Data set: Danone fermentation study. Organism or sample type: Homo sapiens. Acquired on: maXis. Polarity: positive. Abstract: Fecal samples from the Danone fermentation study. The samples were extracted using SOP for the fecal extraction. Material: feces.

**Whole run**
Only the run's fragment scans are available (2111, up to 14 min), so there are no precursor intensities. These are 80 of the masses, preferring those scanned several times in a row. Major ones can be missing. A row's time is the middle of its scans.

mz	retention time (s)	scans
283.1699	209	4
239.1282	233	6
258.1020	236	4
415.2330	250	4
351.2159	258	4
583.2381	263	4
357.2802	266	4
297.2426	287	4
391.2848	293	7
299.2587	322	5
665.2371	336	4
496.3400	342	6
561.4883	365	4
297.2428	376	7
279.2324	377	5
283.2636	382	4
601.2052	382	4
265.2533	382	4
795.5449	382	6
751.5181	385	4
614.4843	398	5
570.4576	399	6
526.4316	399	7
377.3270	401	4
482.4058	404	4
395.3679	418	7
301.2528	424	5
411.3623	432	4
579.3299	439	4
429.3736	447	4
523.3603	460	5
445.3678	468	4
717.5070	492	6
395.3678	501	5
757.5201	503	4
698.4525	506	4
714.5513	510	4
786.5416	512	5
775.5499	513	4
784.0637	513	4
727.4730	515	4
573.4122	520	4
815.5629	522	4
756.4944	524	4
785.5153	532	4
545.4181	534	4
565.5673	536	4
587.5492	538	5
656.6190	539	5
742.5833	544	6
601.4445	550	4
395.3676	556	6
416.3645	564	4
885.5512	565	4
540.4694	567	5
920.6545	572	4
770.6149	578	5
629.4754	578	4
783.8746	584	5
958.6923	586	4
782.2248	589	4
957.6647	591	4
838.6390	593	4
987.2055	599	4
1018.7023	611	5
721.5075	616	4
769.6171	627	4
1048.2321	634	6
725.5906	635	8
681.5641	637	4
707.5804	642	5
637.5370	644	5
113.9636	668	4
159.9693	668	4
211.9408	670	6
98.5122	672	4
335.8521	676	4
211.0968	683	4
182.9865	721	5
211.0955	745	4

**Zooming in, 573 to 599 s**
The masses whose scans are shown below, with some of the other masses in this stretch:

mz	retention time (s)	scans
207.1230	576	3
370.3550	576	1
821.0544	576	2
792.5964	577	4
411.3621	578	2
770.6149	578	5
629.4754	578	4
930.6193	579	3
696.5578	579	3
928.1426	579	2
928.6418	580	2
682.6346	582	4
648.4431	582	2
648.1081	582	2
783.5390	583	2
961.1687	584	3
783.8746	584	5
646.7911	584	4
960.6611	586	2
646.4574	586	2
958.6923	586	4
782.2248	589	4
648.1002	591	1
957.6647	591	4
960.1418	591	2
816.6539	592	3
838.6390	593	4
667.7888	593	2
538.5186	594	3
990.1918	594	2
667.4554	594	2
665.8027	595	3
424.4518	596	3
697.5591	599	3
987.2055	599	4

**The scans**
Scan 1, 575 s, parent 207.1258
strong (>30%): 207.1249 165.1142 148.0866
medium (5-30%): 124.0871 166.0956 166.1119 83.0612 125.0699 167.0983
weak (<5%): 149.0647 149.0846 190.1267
Precursor loses C2H2O to 165.1142. Fragments with one fitting formula: 124.0871 C6H10N3+. No confident formula. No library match.

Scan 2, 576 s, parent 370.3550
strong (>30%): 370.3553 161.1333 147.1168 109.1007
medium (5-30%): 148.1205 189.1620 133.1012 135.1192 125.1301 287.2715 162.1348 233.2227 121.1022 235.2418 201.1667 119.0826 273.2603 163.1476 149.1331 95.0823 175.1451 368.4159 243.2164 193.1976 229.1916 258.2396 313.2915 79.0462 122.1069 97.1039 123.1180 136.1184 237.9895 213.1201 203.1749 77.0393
Best ion formula, uncertain: C27H45+. The selected precursor is its M+1 isotope peak.

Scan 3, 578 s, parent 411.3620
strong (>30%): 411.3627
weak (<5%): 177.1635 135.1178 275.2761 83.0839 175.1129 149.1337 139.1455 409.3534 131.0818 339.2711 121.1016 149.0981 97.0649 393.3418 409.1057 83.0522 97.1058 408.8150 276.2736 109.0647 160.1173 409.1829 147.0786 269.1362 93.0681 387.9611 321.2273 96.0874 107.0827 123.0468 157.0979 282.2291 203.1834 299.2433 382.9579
Best ion formula, uncertain: C29H47O+. This scan alone may not settle the call.

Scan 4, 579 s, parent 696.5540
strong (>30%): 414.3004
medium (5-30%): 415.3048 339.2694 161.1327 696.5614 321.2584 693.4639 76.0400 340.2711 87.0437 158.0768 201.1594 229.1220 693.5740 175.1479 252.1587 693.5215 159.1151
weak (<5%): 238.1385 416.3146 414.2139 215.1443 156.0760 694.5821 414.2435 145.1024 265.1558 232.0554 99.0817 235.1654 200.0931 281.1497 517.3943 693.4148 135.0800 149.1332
Best ion formula, uncertain: C44H74NO5+.
Peak formulas, by exact mass: 76.0400: C2H6NO2+ | 87.0437: C4H7O2+ | 161.1327: C12H17+ | 175.1479: C13H19+ | 229.1220: C15H17O2+ | 252.1587: C14H22NO3+ | 321.2584: C24H33+ | 339.2694: C24H35O+ | 414.3004: C26H40NO3+ | 416.3146: C26H42NO3+ | 696.5614: C44H74NO5+ precursor

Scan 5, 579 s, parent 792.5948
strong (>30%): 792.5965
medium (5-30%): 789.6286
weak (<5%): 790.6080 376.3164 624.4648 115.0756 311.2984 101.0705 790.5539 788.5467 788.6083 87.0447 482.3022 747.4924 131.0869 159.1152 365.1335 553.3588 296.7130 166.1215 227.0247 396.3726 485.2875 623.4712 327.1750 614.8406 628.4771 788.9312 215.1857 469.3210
Best ion formula, uncertain: C44H83NNaO9+. This ion alone may not settle the call.

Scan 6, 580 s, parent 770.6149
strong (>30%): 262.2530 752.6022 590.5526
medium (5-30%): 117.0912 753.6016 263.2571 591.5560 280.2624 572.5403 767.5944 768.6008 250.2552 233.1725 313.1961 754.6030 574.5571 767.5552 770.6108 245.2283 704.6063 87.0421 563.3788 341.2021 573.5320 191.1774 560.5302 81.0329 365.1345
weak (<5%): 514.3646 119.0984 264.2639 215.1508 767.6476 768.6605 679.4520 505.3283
Likely formula C44H83NO9 ([M+H]+, ion C44H84NO9+).
Peak formulas, by exact mass: 81.0329: C5H5O+ | 117.0912: C6H13O2+ | 262.2530: C18H32N+ | 280.2624: C18H34NO+ | 313.1961: C24H25+ | 572.5403: C38H70NO2+ | 574.5571: C38H72NO2+ | 590.5526: C38H72NO3+ | 704.6063: C40H82NO8+ loss of C4H2O | 752.6022: C44H82NO8+ loss of H2O | 770.6108: C44H84NO9+ precursor

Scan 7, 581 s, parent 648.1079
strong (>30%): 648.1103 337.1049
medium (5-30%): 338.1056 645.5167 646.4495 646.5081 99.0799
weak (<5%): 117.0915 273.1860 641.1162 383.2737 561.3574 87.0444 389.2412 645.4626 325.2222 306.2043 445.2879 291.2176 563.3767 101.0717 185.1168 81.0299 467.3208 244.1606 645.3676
Fragments with one fitting formula: 117.0915 C6H13O2+, 87.0444 C4H7O2+. No confident formula. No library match.

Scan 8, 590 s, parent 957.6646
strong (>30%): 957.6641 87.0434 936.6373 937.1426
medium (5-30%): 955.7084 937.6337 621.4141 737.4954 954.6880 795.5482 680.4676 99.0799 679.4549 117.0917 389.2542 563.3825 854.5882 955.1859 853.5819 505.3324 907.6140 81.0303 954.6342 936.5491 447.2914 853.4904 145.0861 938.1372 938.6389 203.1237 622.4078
Fragments with one fitting formula: 145.0861 C7H13O3+, 87.0434 C4H7O2+. No confident formula. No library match.

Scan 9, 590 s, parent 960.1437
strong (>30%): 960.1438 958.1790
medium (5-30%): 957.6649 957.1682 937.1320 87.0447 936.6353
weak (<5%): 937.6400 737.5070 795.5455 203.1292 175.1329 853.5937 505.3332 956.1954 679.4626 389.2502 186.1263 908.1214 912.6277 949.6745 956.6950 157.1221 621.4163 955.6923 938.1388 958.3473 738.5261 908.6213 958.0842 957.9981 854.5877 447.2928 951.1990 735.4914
Fragments with one fitting formula: 157.1221 C9H17O2+, 87.0447 C4H7O2+. No confident formula. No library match.

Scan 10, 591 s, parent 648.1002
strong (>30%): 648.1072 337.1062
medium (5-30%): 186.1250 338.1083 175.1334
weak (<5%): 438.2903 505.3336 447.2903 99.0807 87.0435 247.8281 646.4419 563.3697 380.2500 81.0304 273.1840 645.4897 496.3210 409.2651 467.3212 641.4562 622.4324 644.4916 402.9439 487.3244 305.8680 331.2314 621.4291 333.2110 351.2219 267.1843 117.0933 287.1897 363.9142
Fragments with one fitting formula: 99.0807 C6H11O+, 87.0435 C4H7O2+. Candidate ion formulas, none certain: C31H22NO15+, score 0.12. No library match.

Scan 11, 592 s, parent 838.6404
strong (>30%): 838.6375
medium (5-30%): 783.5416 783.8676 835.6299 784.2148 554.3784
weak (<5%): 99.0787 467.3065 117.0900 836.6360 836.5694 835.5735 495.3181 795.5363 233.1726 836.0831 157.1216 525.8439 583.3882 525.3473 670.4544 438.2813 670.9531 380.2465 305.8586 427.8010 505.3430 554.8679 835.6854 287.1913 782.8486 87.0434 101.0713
Ion formula C46H89NNaO10+; adduct and structure open. This ion alone may not settle the call.

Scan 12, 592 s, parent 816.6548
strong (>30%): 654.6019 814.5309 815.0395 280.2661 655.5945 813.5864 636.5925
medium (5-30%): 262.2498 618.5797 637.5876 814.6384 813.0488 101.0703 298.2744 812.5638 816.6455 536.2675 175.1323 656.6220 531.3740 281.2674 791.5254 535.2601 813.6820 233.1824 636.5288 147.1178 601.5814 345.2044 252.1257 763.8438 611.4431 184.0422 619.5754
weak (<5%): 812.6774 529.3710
Best ion formula, uncertain: C46H90NO10+. This scan alone may not settle the call.

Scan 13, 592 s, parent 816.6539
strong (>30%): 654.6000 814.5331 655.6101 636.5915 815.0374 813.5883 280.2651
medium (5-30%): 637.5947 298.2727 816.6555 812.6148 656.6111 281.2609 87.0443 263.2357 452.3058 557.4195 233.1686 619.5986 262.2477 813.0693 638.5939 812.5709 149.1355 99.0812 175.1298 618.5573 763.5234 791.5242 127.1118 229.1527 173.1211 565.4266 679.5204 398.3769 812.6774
Ion formula C46H90NO10+; adduct and structure open. This scan alone may not settle the call.

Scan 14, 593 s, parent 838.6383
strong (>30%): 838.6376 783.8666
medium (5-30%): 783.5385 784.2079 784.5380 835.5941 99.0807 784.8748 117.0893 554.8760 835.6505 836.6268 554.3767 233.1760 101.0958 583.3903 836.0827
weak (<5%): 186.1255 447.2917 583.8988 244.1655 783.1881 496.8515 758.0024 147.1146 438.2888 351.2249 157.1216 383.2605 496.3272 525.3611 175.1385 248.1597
Ion formula C46H89NNaO10+; adduct and structure open. This ion alone may not settle the call. Some main peaks are unassigned, so the spectrum may be mixed.

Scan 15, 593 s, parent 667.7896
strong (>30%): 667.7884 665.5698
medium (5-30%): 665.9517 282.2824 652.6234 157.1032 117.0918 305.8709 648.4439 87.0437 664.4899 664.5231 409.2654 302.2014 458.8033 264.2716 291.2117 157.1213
Reads as inorganic or metal-containing ion. This scan alone may not settle the call.

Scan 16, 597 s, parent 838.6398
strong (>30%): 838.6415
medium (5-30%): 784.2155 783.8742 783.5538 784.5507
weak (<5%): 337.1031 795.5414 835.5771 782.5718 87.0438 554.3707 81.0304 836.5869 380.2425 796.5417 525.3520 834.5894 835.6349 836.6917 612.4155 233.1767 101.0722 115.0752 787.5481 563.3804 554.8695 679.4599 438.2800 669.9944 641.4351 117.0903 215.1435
Best ion formula, uncertain: C46H89NNaO10+. This ion alone may not settle the call.

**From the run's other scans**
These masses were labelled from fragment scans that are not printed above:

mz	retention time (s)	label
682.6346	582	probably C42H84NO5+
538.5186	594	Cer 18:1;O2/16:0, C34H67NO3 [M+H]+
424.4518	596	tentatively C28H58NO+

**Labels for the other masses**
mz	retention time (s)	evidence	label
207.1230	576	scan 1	unknown
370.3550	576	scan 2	perhaps an isotope peak of C27H45+
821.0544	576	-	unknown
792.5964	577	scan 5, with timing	probably [M+Na]+ of the molecule that gives 770.6149 (C44H83NO9)
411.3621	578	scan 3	tentatively C29H47O+
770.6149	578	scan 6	probably C44H83NO9 [M+H]+
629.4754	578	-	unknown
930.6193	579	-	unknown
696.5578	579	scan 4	tentatively C44H74NO5+
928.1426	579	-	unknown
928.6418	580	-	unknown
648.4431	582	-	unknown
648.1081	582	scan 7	unknown
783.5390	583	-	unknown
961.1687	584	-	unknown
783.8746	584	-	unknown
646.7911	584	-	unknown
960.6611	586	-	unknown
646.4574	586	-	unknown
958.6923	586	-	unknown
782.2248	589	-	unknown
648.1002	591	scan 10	unknown
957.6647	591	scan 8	unknown
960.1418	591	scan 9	unknown
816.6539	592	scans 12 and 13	tentatively C46H90NO10+
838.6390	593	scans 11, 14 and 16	probably C46H89NNaO10+
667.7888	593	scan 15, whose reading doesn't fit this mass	unknown
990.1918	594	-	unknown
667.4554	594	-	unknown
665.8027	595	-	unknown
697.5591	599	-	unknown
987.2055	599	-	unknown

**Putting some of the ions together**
- At 578 s, 2 masses probably come from one molecule, C44H83NO9: 770.6149 [M+H]+ and 792.5964 [M+Na]+.